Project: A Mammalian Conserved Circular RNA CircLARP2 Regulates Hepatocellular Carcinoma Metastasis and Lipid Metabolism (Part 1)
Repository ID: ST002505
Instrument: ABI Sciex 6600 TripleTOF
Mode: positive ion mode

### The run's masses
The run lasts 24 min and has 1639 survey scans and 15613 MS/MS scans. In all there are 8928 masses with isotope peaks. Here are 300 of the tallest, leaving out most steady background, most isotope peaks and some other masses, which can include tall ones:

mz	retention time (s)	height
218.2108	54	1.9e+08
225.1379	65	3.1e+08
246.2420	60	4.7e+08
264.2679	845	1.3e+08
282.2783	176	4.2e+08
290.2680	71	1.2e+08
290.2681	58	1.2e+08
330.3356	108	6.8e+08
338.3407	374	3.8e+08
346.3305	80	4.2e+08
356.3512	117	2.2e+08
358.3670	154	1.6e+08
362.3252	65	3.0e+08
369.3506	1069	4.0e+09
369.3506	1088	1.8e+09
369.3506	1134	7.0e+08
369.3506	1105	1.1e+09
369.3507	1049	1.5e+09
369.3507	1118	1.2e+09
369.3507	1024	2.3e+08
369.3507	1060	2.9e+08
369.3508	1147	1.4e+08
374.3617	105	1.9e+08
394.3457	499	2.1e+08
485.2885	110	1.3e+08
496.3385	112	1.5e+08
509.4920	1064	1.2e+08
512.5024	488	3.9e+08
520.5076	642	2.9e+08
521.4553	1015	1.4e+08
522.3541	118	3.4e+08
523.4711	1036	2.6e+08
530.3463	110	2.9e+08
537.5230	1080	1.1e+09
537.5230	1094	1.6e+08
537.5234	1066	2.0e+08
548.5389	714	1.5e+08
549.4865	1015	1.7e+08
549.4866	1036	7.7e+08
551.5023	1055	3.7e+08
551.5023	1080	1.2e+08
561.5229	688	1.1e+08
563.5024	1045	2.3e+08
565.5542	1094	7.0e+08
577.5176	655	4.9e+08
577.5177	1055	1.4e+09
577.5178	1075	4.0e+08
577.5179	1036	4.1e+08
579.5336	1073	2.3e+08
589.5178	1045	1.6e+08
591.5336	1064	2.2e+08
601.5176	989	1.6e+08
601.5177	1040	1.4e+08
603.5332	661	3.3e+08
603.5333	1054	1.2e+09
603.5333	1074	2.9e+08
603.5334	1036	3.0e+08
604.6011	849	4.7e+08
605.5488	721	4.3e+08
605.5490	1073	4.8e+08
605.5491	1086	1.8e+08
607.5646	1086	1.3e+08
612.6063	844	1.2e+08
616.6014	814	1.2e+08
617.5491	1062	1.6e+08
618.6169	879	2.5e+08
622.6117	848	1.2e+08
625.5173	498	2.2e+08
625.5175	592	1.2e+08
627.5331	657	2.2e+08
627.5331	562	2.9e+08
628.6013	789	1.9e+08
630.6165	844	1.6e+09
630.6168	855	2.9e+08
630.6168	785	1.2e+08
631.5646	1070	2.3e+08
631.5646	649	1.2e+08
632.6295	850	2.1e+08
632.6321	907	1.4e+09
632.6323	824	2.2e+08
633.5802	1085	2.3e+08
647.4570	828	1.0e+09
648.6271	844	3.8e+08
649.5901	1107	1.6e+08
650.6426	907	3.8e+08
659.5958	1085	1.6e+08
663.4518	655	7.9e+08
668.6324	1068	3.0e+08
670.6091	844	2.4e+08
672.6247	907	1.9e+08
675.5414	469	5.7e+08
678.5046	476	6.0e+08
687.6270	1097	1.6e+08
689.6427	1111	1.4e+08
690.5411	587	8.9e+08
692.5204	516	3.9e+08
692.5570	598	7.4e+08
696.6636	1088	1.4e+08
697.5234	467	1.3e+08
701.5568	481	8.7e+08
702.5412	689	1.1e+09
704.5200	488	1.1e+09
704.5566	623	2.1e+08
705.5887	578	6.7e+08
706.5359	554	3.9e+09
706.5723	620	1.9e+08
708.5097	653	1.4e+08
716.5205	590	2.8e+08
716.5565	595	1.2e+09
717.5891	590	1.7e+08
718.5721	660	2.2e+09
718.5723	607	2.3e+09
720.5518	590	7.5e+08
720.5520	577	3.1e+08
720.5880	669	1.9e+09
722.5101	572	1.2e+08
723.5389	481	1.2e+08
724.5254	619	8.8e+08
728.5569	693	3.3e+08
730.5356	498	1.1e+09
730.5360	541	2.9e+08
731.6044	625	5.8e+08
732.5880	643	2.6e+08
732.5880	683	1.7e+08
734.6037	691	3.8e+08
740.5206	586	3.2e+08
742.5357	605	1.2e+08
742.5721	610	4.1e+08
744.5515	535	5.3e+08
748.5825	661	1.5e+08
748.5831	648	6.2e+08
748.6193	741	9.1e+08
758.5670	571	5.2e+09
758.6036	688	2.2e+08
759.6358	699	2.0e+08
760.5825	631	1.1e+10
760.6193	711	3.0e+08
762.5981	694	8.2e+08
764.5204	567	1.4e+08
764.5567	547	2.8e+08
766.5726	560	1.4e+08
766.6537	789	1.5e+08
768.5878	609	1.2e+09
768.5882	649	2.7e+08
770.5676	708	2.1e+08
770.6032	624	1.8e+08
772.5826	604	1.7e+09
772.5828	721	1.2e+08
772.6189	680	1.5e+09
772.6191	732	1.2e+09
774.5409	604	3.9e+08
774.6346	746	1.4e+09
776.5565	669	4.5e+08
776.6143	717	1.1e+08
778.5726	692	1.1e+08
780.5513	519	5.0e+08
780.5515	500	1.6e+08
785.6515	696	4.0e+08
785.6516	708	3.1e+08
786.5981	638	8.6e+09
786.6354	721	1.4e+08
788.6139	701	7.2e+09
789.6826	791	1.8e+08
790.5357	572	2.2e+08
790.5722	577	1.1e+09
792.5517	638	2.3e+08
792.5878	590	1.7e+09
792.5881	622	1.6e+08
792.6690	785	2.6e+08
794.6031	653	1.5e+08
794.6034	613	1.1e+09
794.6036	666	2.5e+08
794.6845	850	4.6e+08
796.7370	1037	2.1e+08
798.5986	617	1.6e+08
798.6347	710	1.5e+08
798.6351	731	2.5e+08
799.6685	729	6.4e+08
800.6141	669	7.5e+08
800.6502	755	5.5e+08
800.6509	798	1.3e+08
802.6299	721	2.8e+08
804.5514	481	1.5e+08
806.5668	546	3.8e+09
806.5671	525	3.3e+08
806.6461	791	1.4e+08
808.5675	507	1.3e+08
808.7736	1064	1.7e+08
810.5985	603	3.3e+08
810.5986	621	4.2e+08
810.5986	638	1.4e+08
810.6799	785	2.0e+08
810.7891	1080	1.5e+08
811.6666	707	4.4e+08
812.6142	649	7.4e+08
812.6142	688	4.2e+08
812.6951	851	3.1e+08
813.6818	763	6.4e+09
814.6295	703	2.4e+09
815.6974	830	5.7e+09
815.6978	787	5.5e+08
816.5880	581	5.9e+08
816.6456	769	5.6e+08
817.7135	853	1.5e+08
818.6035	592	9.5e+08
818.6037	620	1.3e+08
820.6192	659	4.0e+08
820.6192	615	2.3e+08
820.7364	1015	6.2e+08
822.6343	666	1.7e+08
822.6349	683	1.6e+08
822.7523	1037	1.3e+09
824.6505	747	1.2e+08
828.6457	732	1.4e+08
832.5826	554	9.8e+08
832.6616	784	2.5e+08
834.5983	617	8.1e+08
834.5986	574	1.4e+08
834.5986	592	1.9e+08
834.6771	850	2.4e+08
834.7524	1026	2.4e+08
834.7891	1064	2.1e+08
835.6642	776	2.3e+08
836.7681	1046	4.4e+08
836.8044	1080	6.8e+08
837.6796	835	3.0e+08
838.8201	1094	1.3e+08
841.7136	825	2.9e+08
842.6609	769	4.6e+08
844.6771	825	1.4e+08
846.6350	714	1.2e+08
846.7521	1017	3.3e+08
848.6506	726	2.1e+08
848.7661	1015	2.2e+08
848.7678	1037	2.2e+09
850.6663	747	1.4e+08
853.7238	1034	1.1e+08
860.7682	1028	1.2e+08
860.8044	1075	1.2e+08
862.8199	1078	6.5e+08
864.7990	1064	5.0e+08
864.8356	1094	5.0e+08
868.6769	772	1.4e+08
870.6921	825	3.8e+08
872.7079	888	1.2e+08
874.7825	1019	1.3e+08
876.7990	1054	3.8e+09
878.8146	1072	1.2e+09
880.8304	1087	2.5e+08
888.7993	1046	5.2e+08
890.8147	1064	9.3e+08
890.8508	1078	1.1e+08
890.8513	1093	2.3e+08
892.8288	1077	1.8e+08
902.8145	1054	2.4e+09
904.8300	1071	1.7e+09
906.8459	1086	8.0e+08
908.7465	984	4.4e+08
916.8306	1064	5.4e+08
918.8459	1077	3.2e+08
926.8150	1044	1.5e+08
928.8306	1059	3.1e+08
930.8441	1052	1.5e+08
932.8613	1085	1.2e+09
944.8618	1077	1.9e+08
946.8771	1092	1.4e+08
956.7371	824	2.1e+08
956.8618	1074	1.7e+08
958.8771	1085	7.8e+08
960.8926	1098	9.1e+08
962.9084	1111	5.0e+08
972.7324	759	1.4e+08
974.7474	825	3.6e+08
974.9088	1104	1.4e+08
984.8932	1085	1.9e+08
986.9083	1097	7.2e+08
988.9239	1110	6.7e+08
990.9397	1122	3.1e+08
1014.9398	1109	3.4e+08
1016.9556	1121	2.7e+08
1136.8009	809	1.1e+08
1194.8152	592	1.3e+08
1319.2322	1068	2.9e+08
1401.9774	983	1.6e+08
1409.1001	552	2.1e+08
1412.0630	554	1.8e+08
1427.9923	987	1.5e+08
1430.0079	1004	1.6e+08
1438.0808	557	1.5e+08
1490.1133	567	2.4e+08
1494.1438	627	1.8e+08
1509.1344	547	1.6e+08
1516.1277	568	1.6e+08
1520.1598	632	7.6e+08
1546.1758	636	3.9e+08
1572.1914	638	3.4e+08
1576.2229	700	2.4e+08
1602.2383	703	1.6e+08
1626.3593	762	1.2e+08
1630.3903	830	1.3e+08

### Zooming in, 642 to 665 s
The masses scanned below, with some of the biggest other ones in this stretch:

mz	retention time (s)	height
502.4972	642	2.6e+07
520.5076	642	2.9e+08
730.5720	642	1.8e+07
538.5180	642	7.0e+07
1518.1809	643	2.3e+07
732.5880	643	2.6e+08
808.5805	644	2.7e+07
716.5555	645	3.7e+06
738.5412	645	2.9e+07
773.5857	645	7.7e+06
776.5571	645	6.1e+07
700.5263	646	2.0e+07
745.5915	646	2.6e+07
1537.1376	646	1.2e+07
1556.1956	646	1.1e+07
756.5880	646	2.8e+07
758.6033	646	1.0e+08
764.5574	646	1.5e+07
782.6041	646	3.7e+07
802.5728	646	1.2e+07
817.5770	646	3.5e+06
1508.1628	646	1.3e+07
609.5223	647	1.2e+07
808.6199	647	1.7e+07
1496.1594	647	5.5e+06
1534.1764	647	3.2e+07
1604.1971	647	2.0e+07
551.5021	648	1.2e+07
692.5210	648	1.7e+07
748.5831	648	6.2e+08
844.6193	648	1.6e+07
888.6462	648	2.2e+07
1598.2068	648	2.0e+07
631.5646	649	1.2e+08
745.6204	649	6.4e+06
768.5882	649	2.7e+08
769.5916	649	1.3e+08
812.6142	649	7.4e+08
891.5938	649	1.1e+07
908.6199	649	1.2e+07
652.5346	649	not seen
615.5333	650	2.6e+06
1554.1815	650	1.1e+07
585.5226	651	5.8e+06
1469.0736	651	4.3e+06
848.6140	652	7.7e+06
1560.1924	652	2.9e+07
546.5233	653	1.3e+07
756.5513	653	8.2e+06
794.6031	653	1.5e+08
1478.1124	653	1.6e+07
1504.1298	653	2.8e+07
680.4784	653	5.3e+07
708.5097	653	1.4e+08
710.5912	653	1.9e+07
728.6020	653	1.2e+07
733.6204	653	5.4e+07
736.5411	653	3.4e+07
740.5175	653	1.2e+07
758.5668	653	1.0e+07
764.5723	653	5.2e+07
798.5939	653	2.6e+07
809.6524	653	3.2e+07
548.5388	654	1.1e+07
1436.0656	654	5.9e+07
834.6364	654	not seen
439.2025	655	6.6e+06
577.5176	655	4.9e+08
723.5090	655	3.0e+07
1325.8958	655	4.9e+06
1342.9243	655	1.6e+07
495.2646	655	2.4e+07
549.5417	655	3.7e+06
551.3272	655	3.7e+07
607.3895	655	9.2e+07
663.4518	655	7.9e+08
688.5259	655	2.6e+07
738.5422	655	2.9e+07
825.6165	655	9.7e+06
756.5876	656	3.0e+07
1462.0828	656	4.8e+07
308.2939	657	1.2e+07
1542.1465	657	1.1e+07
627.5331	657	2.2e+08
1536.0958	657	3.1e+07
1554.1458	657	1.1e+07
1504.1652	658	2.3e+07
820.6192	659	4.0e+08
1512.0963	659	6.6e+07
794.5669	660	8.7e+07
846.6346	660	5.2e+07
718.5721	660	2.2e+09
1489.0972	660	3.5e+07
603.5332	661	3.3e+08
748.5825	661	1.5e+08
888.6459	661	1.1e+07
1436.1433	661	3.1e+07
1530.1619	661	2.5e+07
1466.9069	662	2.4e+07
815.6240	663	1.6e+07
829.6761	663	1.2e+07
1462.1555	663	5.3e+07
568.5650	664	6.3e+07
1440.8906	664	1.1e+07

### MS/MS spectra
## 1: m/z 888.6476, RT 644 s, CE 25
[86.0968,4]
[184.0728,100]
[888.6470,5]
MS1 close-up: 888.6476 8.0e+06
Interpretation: [M+H]+ of PC 44:7, C52H90NO8P. (p = 1.00).
Peak formulas, by exact mass: 184.0728 C5H15NO4P+; 888.6470 precursor

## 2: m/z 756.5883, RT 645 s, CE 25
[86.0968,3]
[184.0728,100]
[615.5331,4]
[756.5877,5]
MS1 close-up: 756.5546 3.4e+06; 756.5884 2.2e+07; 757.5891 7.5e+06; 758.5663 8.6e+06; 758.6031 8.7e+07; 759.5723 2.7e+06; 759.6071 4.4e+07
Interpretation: Best ion formula, uncertain: C43H83NO7P+.
Peak formulas, by exact mass: 184.0728 C5H15NO4P+; 756.5877 precursor

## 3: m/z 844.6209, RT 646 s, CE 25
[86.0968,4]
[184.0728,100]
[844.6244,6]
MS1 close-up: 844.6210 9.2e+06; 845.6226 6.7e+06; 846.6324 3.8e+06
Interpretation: C50H87NO7P+; most likely C50H86NO7P as [M+H]+. No structure assigned. (p = 0.91). Class: Glycerophospholipids.
Peak formulas, by exact mass: 184.0728 C5H15NO4P+; 844.6244 precursor

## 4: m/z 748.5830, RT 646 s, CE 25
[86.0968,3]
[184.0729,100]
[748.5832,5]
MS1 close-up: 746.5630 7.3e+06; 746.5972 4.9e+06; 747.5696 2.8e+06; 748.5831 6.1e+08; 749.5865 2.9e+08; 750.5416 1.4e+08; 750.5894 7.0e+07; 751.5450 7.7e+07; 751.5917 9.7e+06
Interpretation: C41H83NO8P+; most likely C41H82NO8P as [M+H]+. No structure assigned. (p = 0.99). Class: Glycerophospholipids.
Peak formulas, by exact mass: 184.0729 C5H15NO4P+; 748.5832 precursor

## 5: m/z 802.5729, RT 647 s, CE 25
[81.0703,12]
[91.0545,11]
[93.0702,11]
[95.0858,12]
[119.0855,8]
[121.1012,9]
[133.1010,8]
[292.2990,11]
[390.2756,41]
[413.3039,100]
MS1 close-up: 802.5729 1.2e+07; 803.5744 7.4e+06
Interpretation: Ion formula C47H81NO7P+; adduct and structure open. (p = 0.97). Class: Glycerophospholipids.
Peak formulas, by exact mass: 81.0703 C6H9+; 91.0545 C7H7+; 93.0702 C7H9+; 95.0858 C7H11+; 119.0855 C9H11+; 121.1012 C9H13+; 133.1010 C10H13+; 390.2756 C24H38O4+•; 413.3039 C20H46O6P+

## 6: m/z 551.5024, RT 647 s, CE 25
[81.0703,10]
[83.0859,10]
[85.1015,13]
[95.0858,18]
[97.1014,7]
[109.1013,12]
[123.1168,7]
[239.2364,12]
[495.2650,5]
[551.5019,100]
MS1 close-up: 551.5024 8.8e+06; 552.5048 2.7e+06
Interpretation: Ion formula C35H67O4+; adduct and structure open. (p = 1.00). Class: Glycerolipids.
Peak formulas, by exact mass: 81.0703 C6H9+; 83.0859 C6H11+; 85.1015 C6H13+; 95.0858 C7H11+; 97.1014 C7H13+; 109.1013 C8H13+; 123.1168 C9H15+; 239.2364 C16H31O+; 551.5019 precursor

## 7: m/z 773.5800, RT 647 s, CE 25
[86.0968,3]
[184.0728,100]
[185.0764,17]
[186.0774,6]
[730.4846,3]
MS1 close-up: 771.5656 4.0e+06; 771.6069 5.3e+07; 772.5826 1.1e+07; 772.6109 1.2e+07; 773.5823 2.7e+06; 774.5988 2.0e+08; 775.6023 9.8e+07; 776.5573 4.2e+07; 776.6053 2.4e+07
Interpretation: Best ion formula, uncertain: C42H82N2O8P+. This ion alone may not settle the call. (p = 0.83).
Peak formulas, by exact mass: 184.0728 C5H15NO4P+

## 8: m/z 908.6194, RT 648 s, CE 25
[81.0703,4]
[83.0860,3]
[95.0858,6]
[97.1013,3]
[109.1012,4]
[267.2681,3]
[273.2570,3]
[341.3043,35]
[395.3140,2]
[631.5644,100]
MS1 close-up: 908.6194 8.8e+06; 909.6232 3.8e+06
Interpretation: phosphatidylinositol; PI 38:2; C47H87O13P; [M+NH4]+. Only the total of carbons and double bonds is known.
Peak formulas, by exact mass: 81.0703 C6H9+; 95.0858 C7H11+; 341.3043 C21H41O3+; 631.5644 C41H75O4+

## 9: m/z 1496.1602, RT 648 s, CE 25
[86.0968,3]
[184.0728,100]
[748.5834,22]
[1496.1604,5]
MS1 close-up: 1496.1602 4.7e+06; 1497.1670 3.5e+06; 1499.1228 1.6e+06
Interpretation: Appears at about the same time as scan 4, and the two masses fit one molecule, C41H82NO8P, as [M+H]+ there and [2M+H]+ here. [2M+H]+ of PC 33:0, C41H82NO8P. This ion alone may not settle the call. (p = 0.93).
Peak formulas, by exact mass: 184.0728 C5H15NO4P+; 1496.1604 precursor

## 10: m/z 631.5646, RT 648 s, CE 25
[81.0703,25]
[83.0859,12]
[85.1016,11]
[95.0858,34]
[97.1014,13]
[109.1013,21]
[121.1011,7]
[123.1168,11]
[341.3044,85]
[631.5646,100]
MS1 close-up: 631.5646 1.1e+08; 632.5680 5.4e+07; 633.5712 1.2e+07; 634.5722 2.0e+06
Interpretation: Ion formula C41H75O4+; adduct and structure open. (p = 1.00). Class: Glycerolipids.
Peak formulas, by exact mass: 81.0703 C6H9+; 83.0859 C6H11+; 85.1016 C6H13+; 95.0858 C7H11+; 97.1014 C7H13+; 109.1013 C8H13+; 121.1011 C9H13+; 123.1168 C9H15+; 341.3044 C21H41O3+; 631.5646 precursor

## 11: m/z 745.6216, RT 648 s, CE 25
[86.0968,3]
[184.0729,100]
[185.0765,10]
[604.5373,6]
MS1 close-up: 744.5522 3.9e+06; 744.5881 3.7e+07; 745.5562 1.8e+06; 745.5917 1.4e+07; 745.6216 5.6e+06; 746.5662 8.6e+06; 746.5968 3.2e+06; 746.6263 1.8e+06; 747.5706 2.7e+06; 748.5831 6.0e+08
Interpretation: [M+H]+ of SM 37:1;O2, C42H85N2O6P. (p = 1.00).
Peak formulas, by exact mass: 184.0729 C5H15NO4P+

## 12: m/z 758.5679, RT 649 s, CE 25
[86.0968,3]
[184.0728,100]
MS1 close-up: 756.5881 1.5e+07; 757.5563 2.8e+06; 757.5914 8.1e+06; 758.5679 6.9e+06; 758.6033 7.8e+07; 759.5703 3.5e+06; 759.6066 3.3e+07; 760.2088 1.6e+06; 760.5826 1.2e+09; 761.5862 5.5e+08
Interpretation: [M+H]+ of PC 34:2, C42H80NO8P. (p = 0.99).
Peak formulas, by exact mass: 184.0728 C5H15NO4P+

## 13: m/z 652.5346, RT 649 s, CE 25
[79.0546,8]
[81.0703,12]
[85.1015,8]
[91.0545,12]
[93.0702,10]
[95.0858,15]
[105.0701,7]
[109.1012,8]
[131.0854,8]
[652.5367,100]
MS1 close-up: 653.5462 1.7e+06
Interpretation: Best ion formula, uncertain: C43H71O4+.

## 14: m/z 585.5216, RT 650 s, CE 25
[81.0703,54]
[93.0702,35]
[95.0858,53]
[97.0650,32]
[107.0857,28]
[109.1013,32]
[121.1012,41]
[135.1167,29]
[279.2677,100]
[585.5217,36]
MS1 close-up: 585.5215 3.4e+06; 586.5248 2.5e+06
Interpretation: Best ion formula, uncertain: C39H69O3+. This ion alone may not settle the call. (p = 0.66).
Peak formulas, by exact mass: 81.0703 C6H9+; 93.0702 C7H9+; 95.0858 C7H11+; 97.0650 C6H9O+; 107.0857 C8H11+; 109.1013 C8H13+; 121.1012 C9H13+; 135.1167 C10H15+; 279.2677 C19H35O+; 585.5217 precursor

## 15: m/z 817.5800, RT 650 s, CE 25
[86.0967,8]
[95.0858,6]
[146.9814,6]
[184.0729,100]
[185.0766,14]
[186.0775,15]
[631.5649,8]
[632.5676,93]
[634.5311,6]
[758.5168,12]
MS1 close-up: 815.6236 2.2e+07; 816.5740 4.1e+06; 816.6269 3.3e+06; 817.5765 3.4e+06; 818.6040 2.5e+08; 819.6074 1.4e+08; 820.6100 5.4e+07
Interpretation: By mass alone: 95.0858 C7H11+, 86.0967 C5H12N+. No confident formula. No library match.

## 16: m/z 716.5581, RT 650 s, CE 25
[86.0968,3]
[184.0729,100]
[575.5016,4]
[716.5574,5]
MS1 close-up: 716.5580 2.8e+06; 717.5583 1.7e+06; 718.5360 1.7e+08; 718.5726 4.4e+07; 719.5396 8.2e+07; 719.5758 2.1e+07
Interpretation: ether phosphatidylcholine; PC O-32:2; C40H78NO7P; [M+H]+.
Peak formulas, by exact mass: 184.0729 C5H15NO4P+; 716.5574 precursor

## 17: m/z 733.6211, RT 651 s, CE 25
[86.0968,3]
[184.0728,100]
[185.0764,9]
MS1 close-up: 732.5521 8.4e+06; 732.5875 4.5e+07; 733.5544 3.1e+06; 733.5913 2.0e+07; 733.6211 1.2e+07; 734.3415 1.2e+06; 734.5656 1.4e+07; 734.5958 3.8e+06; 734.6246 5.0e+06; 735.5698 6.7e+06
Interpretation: C41H86N2O6P+; most likely C41H85N2O6P as [M+H]+. No structure assigned. (p = 1.00). Class: Sphingolipids.
Peak formulas, by exact mass: 184.0728 C5H15NO4P+

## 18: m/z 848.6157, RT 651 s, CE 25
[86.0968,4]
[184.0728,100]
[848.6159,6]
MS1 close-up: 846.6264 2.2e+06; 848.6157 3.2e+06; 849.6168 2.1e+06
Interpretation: C49H87NO8P+; most likely C49H86NO8P as [M+H]+. No structure assigned. (p = 0.97). Class: Glycerophospholipids.
Peak formulas, by exact mass: 184.0728 C5H15NO4P+; 848.6159 precursor

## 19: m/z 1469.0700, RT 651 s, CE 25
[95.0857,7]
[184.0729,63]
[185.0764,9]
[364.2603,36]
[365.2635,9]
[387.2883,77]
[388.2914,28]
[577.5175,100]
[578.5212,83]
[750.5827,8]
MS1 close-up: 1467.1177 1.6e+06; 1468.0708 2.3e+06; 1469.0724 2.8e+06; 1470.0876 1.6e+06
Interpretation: By mass alone: 95.0857 C7H11+. No confident formula. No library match.

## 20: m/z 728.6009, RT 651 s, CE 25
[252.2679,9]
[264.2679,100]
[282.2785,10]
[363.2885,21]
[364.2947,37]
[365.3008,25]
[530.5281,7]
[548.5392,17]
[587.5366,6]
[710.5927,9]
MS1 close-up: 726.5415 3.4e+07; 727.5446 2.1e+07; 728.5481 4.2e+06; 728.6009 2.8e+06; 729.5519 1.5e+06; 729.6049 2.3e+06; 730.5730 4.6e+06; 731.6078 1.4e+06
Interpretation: A weak lead: HexCer 36:1;O2, C42H81NO8, [M+H]+. (p = 0.68) The spectrum may be mixed.
Peak formulas, by exact mass: 252.2679 C17H34N+; 264.2679 C18H34N+; 282.2785 C18H36NO+; 363.2885 C23H39O3+; 548.5392 C36H70NO2+; 710.5927 C42H80NO7+

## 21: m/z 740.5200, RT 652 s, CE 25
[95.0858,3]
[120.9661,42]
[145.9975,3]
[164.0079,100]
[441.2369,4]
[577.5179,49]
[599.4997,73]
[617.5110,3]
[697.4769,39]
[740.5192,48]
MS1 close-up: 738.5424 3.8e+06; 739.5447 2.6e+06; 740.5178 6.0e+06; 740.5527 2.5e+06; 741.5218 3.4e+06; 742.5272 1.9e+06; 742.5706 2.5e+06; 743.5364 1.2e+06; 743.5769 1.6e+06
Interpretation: C39H76NNaO8P+; most likely C39H76NO8P as [M+Na]+. No structure assigned. (p = 0.86). Class: Glycerophospholipids.
Peak formulas, by exact mass: 164.0079 C2H8NNaO4P+; 441.2369 C21H39NaO6P+; 599.4997 C37H68NaO4+; 697.4769 C37H71NaO8P+; 740.5192 precursor

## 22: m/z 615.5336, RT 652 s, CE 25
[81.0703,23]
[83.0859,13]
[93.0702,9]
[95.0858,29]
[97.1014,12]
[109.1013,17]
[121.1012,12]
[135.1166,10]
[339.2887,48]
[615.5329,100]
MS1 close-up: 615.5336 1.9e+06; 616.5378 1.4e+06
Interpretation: Ion formula C40H71O4+; adduct and structure open. (p = 0.92).
Peak formulas, by exact mass: 81.0703 C6H9+; 83.0859 C6H11+; 93.0702 C7H9+; 95.0858 C7H11+; 97.1014 C7H13+; 109.1013 C8H13+; 121.1012 C9H13+; 135.1166 C10H15+; 339.2887 C21H39O3+; 615.5329 precursor

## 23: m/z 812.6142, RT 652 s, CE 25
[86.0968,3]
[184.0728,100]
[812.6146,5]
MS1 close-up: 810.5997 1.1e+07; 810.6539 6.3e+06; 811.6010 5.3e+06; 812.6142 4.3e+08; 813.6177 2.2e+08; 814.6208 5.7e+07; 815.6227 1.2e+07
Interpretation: [M+H]+ of PC 38:3, C46H86NO8P. (p = 0.96).
Peak formulas, by exact mass: 184.0728 C5H15NO4P+; 812.6146 precursor

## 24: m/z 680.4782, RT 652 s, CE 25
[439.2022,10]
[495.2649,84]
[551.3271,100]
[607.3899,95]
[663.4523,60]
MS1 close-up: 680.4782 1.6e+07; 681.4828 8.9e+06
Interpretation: Ion formula C42H67NO4P+; adduct and structure open. (p = 0.91). Class: Organic phosphoric acids and derivatives.
Peak formulas, by exact mass: 439.2022 C26H32O4P+; 495.2649 C30H40O4P+; 551.3271 C34H48O4P+; 607.3899 C38H56O4P+; 663.4523 C42H64O4P+

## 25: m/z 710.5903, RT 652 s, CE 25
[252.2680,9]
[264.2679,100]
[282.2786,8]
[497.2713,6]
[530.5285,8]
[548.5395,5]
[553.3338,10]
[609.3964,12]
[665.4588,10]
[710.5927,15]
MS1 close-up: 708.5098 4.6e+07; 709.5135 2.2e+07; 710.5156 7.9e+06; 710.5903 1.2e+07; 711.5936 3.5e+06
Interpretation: Appears at about the same time as scan 20, and the two masses fit one molecule, C42H81NO8, as [M+H]+ there and [M+H-H2O]+ here. So this ion is probably C42H80NO7+.
Peak formulas, by exact mass: 252.2680 C17H34N+; 264.2679 C18H34N+; 282.2786 C18H36NO+; 530.5285 C36H68NO+; 548.5395 C36H70NO2+; 710.5927 precursor

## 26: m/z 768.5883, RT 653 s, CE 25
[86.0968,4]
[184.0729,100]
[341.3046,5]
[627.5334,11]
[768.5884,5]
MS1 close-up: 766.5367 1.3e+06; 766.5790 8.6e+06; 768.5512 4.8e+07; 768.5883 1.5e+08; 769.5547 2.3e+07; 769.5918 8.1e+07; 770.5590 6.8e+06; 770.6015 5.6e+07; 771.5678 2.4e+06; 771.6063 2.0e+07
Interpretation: Level 3: PC O-36:4 | C44H82NO7P | [M+H]+. Sum composition; the individual chains are not resolved.
Peak formulas, by exact mass: 184.0729 C5H15NO4P+; 341.3046 C21H41O3+; 627.5334 C41H71O4+; 768.5884 precursor

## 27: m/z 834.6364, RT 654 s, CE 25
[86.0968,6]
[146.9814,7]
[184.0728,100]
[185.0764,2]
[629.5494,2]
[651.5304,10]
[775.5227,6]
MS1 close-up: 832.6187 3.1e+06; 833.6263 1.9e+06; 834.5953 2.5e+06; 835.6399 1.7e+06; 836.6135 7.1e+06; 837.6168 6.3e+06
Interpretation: C49H89NO7P+; most likely C49H88NO7P as [M+H]+. No structure assigned. (p = 0.94).
Peak formulas, by exact mass: 86.0968 C5H12N+; 184.0728 C5H15NO4P+

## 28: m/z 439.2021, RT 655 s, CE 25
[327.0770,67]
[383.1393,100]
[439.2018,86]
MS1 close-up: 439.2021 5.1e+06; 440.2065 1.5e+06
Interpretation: Best ion formula, uncertain: C26H32O4P+. May be an in-source fragment.

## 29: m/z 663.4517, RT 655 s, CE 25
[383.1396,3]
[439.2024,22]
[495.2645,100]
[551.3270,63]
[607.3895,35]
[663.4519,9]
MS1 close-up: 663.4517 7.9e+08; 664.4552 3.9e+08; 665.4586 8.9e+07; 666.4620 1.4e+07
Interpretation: Ion formula C42H64O4P+; adduct and structure open.

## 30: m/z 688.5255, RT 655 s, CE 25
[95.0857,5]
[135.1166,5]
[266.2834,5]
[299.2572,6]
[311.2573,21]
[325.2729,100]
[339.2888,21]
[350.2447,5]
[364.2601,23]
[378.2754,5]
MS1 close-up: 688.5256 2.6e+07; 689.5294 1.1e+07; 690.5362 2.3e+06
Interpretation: Ion formula C38H75NO7P+; adduct and structure open. (p = 1.00). Class: Glycerophospholipids.
Peak formulas, by exact mass: 95.0857 C7H11+; 135.1166 C10H15+; 266.2834 C18H36N+; 311.2573 C19H35O3+; 325.2729 C20H37O3+; 339.2888 C21H39O3+; 350.2447 C17H37NO4P+; 364.2601 C22H36O4+•

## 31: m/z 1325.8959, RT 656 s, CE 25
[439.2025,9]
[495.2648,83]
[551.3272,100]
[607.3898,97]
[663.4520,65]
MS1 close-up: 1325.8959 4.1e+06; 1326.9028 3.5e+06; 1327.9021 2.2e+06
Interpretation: Comes out with scan 24, and together they fit one molecule, C42H63O4P, as [M+NH4]+ there and [2M+H]+ here. So this ion is probably C84H127O8P2+.

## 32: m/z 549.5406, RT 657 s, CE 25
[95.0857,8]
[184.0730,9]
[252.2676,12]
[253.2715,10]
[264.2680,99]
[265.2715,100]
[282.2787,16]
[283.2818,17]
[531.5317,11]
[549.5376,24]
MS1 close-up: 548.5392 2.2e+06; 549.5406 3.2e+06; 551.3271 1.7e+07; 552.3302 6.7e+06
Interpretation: Best ion formula, uncertain: C36H70NO2+. The selected precursor is its M+1 isotope peak.

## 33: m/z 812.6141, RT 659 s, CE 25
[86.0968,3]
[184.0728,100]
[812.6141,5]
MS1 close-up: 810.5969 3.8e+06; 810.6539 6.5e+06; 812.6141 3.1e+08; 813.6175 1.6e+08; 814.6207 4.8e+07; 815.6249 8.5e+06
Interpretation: [M+H]+ of PC 38:3, C46H86NO8P. (p = 0.96).
Peak formulas, by exact mass: 184.0728 C5H15NO4P+; 812.6141 precursor

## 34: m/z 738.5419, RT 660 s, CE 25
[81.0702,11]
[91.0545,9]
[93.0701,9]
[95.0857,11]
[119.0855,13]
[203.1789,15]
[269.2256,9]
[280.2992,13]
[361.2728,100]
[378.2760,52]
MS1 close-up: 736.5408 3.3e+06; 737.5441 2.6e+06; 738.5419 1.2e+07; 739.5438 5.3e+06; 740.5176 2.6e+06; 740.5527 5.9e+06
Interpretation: Ion formula C42H77NO7P+; adduct and structure open. (p = 1.00). Class: Glycerophospholipids.
Peak formulas, by exact mass: 81.0702 C6H9+; 91.0545 C7H7+; 93.0701 C7H9+; 95.0857 C7H11+; 119.0855 C9H11+; 203.1789 C15H23+; 269.2256 C20H29+; 280.2992 C19H38N+; 361.2728 C23H37O3+; 378.2760 C19H41NO4P+

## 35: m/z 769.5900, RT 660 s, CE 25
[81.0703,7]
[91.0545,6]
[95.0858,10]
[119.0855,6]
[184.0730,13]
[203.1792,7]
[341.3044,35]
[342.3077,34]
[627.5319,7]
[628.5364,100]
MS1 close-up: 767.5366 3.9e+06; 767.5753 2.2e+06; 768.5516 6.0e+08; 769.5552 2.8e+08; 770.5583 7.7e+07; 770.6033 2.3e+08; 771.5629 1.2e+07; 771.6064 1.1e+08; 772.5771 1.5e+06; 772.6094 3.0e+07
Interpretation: Probably PC O-36:4, C44H82NO7P, as [M+H]+. The selected precursor is its M+1 isotope peak. (p = 0.79) The spectrum may be mixed.

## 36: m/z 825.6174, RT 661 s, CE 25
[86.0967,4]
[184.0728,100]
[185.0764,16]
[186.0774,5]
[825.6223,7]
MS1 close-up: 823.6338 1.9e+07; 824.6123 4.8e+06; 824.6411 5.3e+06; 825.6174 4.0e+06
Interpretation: Best ion formula, uncertain: C47H87NO8P+.

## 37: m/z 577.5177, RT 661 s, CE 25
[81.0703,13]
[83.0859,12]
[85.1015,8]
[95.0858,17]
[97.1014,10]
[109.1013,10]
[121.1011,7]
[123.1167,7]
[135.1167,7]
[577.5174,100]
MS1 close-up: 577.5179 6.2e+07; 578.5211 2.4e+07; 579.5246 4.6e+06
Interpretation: Ion formula C37H69O4+; adduct and structure open. (p = 1.00). Class: Glycerolipids.
Peak formulas, by exact mass: 81.0703 C6H9+; 83.0859 C6H11+; 85.1015 C6H13+; 95.0858 C7H11+; 97.1014 C7H13+; 109.1013 C8H13+; 121.1011 C9H13+; 123.1167 C9H15+; 135.1167 C10H15+; 577.5174 precursor

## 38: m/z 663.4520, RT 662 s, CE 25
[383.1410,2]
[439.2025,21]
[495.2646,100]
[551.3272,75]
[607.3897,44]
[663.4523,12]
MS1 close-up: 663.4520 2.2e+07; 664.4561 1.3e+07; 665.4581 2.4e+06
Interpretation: Tris(2,4-di-tert-butylphenyl)phosphate, C42H63O4P, [M+H]+, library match (level 2). SMILES c1(OP(=O)(Oc2ccc(C(C)(C)C)cc2C(C)(C)C)Oc2ccc(C(C)(C)C)cc2C(C)(C)C)ccc(C(C)(C)C)cc1C(C)(C)C Stereochemistry is not determined. (Organic phosphoric acids and derivatives).
Peak formulas, by exact mass: 383.1410 C22H24O4P+; 439.2025 C26H32O4P+; 495.2646 C30H40O4P+; 551.3272 C34H48O4P+; 607.3897 C38H56O4P+; 663.4523 precursor

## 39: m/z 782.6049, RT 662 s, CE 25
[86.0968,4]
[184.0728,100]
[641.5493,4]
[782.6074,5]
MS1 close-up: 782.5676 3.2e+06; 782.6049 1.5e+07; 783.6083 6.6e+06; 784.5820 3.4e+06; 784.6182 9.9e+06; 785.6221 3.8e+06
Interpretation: Ion formula C45H85NO7P+; adduct and structure open. (p = 0.98). Class: Glycerophospholipids.
Peak formulas, by exact mass: 86.0968 C5H12N+; 184.0728 C5H15NO4P+; 782.6074 precursor

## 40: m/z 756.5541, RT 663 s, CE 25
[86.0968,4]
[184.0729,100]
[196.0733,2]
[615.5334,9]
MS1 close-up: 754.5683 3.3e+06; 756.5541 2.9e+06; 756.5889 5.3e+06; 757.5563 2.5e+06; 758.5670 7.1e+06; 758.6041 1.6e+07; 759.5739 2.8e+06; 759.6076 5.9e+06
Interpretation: Ion formula C42H79NO8P+; adduct and structure open. (p = 1.00). Class: Glycerophospholipids.
Peak formulas, by exact mass: 184.0729 C5H15NO4P+; 615.5334 C40H71O4+

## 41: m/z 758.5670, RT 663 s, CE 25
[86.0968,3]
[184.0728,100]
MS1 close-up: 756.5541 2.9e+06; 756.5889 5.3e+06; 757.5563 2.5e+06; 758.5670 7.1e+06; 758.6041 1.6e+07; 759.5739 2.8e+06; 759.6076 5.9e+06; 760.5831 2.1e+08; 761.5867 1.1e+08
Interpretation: [M+H]+ of PC 34:2, C42H80NO8P. (p = 0.99).
Peak formulas, by exact mass: 184.0728 C5H15NO4P+

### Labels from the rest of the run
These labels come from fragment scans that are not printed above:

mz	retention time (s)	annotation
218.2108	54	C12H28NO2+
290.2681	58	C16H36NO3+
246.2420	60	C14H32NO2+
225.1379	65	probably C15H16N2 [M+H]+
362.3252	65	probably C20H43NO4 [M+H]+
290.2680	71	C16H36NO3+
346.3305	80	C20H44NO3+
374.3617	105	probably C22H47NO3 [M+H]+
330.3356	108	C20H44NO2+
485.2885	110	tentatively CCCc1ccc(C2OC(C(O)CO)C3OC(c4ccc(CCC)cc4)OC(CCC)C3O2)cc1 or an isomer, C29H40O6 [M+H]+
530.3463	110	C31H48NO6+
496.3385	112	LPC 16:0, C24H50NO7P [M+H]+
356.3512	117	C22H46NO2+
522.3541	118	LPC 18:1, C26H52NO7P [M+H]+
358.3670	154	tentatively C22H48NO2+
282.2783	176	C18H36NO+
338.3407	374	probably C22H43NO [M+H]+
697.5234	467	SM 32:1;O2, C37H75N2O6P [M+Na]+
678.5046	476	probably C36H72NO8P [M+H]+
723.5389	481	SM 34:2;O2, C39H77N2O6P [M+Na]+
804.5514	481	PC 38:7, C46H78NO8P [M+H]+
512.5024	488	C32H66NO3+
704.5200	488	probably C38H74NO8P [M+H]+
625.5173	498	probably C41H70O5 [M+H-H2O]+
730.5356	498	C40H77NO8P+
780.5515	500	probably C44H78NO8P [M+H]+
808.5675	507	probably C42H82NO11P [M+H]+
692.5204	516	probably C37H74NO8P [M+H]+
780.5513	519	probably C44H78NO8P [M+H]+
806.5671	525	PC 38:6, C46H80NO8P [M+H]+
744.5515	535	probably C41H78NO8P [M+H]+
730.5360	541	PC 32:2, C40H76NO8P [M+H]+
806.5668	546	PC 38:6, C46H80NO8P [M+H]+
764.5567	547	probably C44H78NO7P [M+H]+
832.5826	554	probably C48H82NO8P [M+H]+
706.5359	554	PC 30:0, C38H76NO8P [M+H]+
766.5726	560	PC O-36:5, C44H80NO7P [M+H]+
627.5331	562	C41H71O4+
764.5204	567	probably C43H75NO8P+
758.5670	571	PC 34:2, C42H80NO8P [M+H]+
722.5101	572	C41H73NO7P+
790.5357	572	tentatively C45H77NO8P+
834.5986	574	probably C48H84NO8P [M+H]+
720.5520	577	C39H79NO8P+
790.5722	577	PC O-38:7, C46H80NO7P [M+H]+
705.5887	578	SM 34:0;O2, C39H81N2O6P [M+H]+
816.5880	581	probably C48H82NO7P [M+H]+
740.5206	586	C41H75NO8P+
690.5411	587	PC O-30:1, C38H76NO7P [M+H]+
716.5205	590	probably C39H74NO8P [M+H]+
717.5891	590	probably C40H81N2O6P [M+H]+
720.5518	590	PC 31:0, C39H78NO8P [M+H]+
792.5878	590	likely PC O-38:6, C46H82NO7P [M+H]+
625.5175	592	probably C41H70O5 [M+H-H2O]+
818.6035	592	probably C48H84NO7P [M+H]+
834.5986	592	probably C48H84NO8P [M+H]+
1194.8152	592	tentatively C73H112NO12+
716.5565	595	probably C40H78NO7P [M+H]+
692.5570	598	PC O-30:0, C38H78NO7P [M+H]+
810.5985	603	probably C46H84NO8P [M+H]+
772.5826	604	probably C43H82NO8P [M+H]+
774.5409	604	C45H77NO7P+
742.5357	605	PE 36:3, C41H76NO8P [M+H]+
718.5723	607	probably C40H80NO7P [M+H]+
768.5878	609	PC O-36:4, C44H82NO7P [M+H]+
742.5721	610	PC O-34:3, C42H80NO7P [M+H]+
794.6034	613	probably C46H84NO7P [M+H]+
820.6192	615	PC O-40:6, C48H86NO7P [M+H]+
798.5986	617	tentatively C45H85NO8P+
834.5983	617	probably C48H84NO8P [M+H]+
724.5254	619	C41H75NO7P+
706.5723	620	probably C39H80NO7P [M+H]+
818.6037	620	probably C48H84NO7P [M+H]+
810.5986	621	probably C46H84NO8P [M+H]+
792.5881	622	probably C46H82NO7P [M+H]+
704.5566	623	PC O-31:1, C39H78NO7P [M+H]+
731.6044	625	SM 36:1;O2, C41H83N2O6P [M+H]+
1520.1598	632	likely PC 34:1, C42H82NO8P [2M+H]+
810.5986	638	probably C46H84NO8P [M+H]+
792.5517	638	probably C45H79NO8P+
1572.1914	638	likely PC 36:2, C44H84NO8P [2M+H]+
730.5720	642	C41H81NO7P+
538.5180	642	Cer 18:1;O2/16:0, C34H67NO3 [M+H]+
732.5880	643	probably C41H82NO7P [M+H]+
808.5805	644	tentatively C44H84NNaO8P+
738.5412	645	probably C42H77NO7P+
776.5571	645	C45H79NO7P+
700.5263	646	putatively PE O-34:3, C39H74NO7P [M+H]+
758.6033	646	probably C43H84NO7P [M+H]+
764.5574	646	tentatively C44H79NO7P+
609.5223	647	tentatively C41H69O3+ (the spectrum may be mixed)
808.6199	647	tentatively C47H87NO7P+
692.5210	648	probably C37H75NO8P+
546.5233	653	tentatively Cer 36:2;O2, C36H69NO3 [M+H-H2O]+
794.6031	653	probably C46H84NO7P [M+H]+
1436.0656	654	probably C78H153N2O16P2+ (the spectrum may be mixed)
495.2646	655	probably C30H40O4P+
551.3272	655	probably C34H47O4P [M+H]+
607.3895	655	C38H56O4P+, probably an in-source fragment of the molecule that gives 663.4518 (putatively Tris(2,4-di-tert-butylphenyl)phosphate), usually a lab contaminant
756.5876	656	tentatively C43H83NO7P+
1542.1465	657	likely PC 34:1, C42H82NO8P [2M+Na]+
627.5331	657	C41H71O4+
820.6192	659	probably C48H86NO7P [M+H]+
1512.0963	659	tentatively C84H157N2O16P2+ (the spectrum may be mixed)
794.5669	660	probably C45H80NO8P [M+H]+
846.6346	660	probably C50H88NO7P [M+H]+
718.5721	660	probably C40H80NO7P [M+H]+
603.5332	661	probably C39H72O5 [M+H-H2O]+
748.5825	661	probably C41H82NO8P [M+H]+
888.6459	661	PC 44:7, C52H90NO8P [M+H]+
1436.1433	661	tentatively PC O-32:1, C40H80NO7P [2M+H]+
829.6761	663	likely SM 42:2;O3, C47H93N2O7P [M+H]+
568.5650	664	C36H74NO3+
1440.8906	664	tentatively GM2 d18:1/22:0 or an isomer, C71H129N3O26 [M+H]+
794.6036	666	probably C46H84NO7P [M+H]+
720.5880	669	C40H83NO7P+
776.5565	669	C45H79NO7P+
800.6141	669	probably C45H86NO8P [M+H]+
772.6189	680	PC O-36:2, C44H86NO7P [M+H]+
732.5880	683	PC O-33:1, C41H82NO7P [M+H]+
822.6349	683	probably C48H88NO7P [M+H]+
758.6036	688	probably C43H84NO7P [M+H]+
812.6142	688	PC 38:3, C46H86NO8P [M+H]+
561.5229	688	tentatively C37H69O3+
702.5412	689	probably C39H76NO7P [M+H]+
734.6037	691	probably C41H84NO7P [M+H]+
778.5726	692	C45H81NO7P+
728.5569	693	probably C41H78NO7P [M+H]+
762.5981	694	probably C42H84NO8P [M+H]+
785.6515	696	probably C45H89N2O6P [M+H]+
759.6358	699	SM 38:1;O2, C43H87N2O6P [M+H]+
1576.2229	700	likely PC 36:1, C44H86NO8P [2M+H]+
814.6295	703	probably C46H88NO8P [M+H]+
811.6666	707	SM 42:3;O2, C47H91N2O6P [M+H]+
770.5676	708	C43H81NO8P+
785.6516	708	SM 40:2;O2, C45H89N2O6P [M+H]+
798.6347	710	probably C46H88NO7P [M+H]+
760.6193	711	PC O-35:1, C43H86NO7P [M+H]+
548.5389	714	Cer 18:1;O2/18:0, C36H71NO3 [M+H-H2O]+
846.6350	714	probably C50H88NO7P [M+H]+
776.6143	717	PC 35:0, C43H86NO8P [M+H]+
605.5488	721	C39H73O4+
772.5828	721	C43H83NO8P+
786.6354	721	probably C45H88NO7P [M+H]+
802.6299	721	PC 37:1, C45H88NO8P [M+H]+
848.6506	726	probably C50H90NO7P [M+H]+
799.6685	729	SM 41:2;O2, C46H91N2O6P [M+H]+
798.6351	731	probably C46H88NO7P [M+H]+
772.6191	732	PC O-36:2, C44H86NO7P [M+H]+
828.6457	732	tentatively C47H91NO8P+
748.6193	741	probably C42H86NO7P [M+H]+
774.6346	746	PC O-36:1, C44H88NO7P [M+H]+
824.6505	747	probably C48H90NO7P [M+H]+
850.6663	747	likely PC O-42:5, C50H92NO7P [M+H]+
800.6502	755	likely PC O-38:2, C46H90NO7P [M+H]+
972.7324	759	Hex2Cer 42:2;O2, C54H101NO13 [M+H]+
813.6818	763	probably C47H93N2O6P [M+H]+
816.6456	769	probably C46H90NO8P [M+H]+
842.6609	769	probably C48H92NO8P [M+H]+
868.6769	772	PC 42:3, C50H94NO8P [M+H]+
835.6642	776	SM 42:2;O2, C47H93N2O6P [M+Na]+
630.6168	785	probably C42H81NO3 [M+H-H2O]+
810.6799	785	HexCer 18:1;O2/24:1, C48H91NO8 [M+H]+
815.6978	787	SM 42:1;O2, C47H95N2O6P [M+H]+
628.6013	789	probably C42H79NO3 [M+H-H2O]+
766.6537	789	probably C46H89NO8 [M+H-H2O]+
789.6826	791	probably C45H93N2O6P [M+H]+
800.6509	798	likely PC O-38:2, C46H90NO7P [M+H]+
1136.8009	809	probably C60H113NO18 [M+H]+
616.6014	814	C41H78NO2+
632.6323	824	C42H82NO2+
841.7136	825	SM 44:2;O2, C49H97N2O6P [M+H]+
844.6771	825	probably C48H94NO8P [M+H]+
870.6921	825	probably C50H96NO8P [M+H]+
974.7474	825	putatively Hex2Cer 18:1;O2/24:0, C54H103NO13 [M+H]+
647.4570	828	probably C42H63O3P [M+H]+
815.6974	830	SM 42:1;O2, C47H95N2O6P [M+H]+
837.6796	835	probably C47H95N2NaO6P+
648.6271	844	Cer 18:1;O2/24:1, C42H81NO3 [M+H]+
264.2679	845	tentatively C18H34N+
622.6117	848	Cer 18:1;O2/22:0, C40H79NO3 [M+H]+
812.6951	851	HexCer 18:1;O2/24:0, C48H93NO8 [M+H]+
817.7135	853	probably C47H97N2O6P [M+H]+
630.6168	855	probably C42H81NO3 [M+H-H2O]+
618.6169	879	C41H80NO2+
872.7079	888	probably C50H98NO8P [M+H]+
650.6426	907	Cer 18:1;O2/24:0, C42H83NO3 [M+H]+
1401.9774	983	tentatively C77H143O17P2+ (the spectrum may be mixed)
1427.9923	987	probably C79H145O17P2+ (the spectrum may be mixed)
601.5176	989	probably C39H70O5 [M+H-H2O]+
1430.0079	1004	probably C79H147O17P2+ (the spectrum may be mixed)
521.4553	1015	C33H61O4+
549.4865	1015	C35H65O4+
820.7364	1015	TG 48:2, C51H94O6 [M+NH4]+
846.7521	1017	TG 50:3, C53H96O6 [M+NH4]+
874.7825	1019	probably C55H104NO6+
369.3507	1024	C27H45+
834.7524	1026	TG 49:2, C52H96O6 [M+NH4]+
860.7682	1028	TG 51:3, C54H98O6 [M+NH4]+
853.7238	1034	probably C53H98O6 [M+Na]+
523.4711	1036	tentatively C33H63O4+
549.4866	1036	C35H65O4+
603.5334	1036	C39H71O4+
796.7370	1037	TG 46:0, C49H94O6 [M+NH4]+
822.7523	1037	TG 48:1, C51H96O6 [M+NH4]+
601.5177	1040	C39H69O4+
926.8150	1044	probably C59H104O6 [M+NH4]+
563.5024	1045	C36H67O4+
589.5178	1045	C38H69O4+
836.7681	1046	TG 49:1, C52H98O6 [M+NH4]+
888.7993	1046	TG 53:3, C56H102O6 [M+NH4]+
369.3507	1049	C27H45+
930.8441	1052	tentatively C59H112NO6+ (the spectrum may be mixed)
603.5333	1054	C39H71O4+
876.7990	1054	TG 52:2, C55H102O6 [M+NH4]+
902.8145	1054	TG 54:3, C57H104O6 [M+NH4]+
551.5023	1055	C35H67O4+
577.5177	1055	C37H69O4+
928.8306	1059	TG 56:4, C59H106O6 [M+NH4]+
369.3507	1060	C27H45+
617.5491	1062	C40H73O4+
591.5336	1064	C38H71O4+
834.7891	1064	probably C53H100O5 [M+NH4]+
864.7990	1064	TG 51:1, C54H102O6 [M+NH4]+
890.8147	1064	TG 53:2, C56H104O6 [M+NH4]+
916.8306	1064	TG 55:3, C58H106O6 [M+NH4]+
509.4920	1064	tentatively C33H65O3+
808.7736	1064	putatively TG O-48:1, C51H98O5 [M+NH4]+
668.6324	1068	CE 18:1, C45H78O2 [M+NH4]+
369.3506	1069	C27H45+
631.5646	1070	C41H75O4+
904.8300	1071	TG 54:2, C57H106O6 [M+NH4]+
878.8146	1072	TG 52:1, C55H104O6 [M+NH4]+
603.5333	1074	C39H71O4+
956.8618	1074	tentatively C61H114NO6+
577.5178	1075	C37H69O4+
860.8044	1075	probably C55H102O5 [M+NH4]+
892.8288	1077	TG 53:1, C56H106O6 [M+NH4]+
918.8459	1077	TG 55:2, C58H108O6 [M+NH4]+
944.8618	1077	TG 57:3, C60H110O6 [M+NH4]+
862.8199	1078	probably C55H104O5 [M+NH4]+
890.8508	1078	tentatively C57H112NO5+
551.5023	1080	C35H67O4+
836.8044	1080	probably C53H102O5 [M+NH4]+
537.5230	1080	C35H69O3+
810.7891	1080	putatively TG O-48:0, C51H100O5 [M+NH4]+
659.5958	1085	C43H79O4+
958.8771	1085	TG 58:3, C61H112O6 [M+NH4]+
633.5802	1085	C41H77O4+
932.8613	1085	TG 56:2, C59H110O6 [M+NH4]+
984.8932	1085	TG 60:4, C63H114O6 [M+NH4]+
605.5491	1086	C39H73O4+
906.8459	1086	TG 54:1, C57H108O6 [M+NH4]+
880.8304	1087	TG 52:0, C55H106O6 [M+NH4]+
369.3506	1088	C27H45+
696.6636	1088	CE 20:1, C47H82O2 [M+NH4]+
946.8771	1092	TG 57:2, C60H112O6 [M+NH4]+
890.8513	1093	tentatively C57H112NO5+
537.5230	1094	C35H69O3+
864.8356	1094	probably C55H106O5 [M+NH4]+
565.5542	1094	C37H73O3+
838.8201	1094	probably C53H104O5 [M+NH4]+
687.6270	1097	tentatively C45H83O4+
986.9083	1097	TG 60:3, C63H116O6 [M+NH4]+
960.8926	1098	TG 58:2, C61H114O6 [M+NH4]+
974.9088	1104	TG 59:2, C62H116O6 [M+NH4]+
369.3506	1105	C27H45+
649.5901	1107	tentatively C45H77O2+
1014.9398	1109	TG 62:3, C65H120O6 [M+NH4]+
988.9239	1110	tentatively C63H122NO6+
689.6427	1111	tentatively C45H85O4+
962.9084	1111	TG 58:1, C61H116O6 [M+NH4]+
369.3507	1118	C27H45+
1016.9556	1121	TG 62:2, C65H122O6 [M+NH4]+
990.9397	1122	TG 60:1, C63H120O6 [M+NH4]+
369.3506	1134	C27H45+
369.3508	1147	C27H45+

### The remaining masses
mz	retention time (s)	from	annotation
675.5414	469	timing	probably [M+H]+ of the molecule that gives 697.5234 (SM 32:1;O2)
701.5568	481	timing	probably [M+H]+ of the molecule that gives 723.5389 (SM 34:2;O2)
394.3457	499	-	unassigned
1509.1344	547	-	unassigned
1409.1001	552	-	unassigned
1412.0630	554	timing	probably [2M+H]+ of the molecule that gives 706.5359 (PC 30:0)
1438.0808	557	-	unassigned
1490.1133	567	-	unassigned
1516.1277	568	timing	probably [2M+H]+ of the molecule that gives 758.5670 (PC 34:2)
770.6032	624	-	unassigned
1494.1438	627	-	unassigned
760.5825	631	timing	probably [M+H]+ of the molecule that gives 1520.1598 (likely PC 34:1)
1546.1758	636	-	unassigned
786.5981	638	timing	probably [M+H]+ of the molecule that gives 1572.1914 (likely PC 36:2)
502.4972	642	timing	probably [M+H-2H2O]+ of the molecule that gives 538.5180 (Cer 18:1;O2/16:0)
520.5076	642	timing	probably [M+H-H2O]+ of the molecule that gives 538.5180 (Cer 18:1;O2/16:0)
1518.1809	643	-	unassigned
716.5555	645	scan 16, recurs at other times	PC O-32:2, C40H78NO7P [M+H]+ (perhaps background, or a peak's tail)
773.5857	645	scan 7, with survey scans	probably an isotope peak of 772.5786, and not the ion that its scan alone suggests
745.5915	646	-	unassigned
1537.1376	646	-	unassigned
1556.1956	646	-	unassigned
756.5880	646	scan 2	tentatively C43H83NO7P+
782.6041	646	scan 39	C45H85NO7P+
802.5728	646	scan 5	C47H81NO7P+
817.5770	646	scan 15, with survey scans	probably an isotope peak of 816.5740
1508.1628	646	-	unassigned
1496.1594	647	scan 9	likely PC 33:0, C41H82NO8P [2M+H]+
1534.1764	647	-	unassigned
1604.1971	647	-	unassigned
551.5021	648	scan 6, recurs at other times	C35H67O4+ (perhaps background, or a peak's tail)
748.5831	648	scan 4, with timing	probably [M+H]+ of the molecule that gives 1496.1594 (likely PC 33:0)
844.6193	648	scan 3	probably C50H86NO7P [M+H]+
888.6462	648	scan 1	PC 44:7, C52H90NO8P [M+H]+
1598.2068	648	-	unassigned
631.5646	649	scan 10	C41H75O4+
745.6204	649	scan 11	SM 37:1;O2, C42H85N2O6P [M+H]+
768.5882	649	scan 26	PC O-36:4, C44H82NO7P [M+H]+
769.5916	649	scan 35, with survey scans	probably an isotope peak of 768.5882
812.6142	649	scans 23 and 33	PC 38:3, C46H86NO8P [M+H]+
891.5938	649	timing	probably [M+H]+ of the molecule that gives 908.6199 (PI 38:2)
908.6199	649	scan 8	PI 38:2, C47H87O13P [M+NH4]+
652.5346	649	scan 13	perhaps an isotope peak of C43H71O4+ (not in the survey scan, so doubtful)
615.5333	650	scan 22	C40H71O4+
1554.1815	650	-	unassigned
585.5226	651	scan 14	tentatively C39H69O3+
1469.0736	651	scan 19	unassigned
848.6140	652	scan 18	probably C49H86NO8P [M+H]+
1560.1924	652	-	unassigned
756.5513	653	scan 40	C42H79NO8P+
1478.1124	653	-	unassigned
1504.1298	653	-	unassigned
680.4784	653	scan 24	C42H67NO4P+
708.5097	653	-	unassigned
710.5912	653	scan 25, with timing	probably [M+H-H2O]+ of the molecule that gives 728.6020 (tentatively HexCer 36:1;O2)
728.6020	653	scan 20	tentatively HexCer 36:1;O2, C42H81NO8 [M+H]+ (the spectrum may be mixed)
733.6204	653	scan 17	probably C41H85N2O6P [M+H]+
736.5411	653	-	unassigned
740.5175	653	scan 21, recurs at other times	probably C39H76NO8P [M+Na]+ (perhaps background, or a peak's tail)
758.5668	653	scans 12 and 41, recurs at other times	PC 34:2, C42H80NO8P [M+H]+ (perhaps background, or a peak's tail)
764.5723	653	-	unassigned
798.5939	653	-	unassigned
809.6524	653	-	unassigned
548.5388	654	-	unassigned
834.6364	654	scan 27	probably C49H88NO7P [M+H]+ (not in the survey scan, so doubtful)
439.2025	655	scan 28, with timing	C26H32O4P+, probably an in-source fragment of the molecule that gives 663.4518 (putatively Tris(2,4-di-tert-butylphenyl)phosphate), usually a lab contaminant
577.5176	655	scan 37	C37H69O4+
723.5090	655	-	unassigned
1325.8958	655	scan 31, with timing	probably [2M+H]+ of the molecule that gives 663.4518 (putatively Tris(2,4-di-tert-butylphenyl)phosphate), usually a lab contaminant
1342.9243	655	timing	probably [2M+NH4]+ of the molecule that gives 663.4518 (putatively Tris(2,4-di-tert-butylphenyl)phosphate), usually a lab contaminant
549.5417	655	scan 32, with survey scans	probably an isotope peak of 548.5388
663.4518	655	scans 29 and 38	putatively Tris(2,4-di-tert-butylphenyl)phosphate, C42H63O4P [M+H]+, usually a lab contaminant
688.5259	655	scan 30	C38H75NO7P+
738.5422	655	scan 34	C42H77NO7P+
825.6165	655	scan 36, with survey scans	probably an isotope peak of 824.6113
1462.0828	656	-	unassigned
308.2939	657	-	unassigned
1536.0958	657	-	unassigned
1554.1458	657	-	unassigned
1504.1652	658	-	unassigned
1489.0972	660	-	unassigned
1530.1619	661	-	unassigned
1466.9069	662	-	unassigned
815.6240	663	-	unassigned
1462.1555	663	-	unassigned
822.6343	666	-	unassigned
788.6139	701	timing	probably [M+H]+ of the molecule that gives 1576.2229 (likely PC 36:1)
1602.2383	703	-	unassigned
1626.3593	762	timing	probably [2M+H]+ of the molecule that gives 813.6818 (C47H93N2O6P)
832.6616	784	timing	probably [M+Na]+ of the molecule that gives 810.6799 (HexCer 18:1;O2/24:1)
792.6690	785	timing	probably [M+H-H2O]+ of the molecule that gives 810.6799 (HexCer 18:1;O2/24:1)
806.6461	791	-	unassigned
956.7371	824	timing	probably [M+H-H2O]+ of the molecule that gives 974.7474 (putatively Hex2Cer 18:1;O2/24:0)
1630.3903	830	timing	probably [2M+H]+ of the molecule that gives 815.6974 (SM 42:1;O2)
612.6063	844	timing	probably [M+H-2H2O]+ of the molecule that gives 648.6271 (Cer 18:1;O2/24:1)
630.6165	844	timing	probably [M+H-H2O]+ of the molecule that gives 648.6271 (Cer 18:1;O2/24:1)
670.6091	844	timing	probably [M+Na]+ of the molecule that gives 648.6271 (Cer 18:1;O2/24:1)
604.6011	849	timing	probably [M+H-H2O]+ of the molecule that gives 622.6117 (Cer 18:1;O2/22:0)
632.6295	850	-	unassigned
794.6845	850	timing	probably [M+H-H2O]+ of the molecule that gives 812.6951 (HexCer 18:1;O2/24:0)
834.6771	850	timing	probably [M+Na]+ of the molecule that gives 812.6951 (HexCer 18:1;O2/24:0)
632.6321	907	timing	probably [M+H-H2O]+ of the molecule that gives 650.6426 (Cer 18:1;O2/24:0)
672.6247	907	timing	probably [M+Na]+ of the molecule that gives 650.6426 (Cer 18:1;O2/24:0)
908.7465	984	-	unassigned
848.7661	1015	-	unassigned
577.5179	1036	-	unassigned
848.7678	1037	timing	probably [M+NH4]+ of the molecule that gives 853.7238 (C53H98O6)
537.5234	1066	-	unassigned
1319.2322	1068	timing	probably [2M+NH4]+ of the molecule that gives 668.6324 (CE 18:1)
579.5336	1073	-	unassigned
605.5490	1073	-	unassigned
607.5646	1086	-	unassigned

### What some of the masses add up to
- At 467 s, 2 masses probably come from one molecule, SM 32:1;O2 (C37H75N2O6P): 697.5234 [M+Na]+ and 675.5414 [M+H]+.
- At 481 s, 2 masses probably come from one molecule, SM 34:2;O2 (C39H77N2O6P): 723.5389 [M+Na]+ and 701.5568 [M+H]+.
- At 554 s, 2 masses probably come from one molecule, PC 30:0 (C38H76NO8P): 706.5359 [M+H]+ and 1412.0630 [2M+H]+.
- At 571 s, 2 masses probably come from one molecule, PC 34:2 (C42H80NO8P): 758.5670 [M+H]+ and 1516.1277 [2M+H]+.
- At 632 s, 2 masses probably come from one molecule, likely PC 34:1 (C42H82NO8P): 1520.1598 [2M+H]+ and 760.5825 [M+H]+.
- At 638 s, 2 masses probably come from one molecule, likely PC 36:2 (C44H84NO8P): 1572.1914 [2M+H]+ and 786.5981 [M+H]+.
- At 642 s, 3 masses probably come from one molecule, Cer 18:1;O2/16:0 (C34H67NO3): 538.5180 [M+H]+, 520.5076 [M+H-H2O]+ and 502.4972 [M+H-2H2O]+.
- At 647 s, 2 masses probably come from one molecule, likely PC 33:0 (C41H82NO8P): 1496.1594 [2M+H]+ and 748.5831 [M+H]+.
- At 649 s, 2 masses probably come from one molecule, PI 38:2 (C47H87O13P): 908.6199 [M+NH4]+ and 891.5938 [M+H]+.
- At 653 s, 2 masses probably come from one molecule, tentatively HexCer 36:1;O2 (C42H81NO8): 728.6020 [M+H]+ and 710.5912 [M+H-H2O]+.
- At 655 s, 5 masses probably come from one molecule, putatively Tris(2,4-di-tert-butylphenyl)phosphate (C42H63O4P), usually a lab contaminant: 663.4518 [M+H]+, 1325.8958 [2M+H]+, 1342.9243 [2M+NH4]+, 439.2025 fragment and 607.3895 fragment.
- At 700 s, 2 masses probably come from one molecule, likely PC 36:1 (C44H86NO8P): 1576.2229 [2M+H]+ and 788.6139 [M+H]+.
- At 763 s, 2 masses probably come from one molecule, C47H93N2O6P: 813.6818 [M+H]+ and 1626.3593 [2M+H]+.
- At 785 s, 3 masses probably come from one molecule, HexCer 18:1;O2/24:1 (C48H91NO8): 810.6799 [M+H]+, 832.6616 [M+Na]+ and 792.6690 [M+H-H2O]+.
- At 825 s, 2 masses probably come from one molecule, putatively Hex2Cer 18:1;O2/24:0 (C54H103NO13): 974.7474 [M+H]+ and 956.7371 [M+H-H2O]+.
- At 830 s, 2 masses probably come from one molecule, SM 42:1;O2 (C47H95N2O6P): 815.6974 [M+H]+ and 1630.3903 [2M+H]+.
- At 844 s, 4 masses probably come from one molecule, Cer 18:1;O2/24:1 (C42H81NO3): 648.6271 [M+H]+, 670.6091 [M+Na]+, 630.6165 [M+H-H2O]+ and 612.6063 [M+H-2H2O]+.
- At 848 s, 2 masses probably come from one molecule, Cer 18:1;O2/22:0 (C40H79NO3): 622.6117 [M+H]+ and 604.6011 [M+H-H2O]+.
- At 851 s, 3 masses probably come from one molecule, HexCer 18:1;O2/24:0 (C48H93NO8): 812.6951 [M+H]+, 834.6771 [M+Na]+ and 794.6845 [M+H-H2O]+.
- At 907 s, 3 masses probably come from one molecule, Cer 18:1;O2/24:0 (C42H83NO3): 650.6426 [M+H]+, 672.6247 [M+Na]+ and 632.6321 [M+H-H2O]+.
- At 1034 s, 2 masses probably come from one molecule, C53H98O6: 853.7238 [M+Na]+ and 848.7678 [M+NH4]+.
- At 1068 s, 2 masses probably come from one molecule, CE 18:1 (C45H78O2): 668.6324 [M+NH4]+ and 1319.2322 [2M+NH4]+.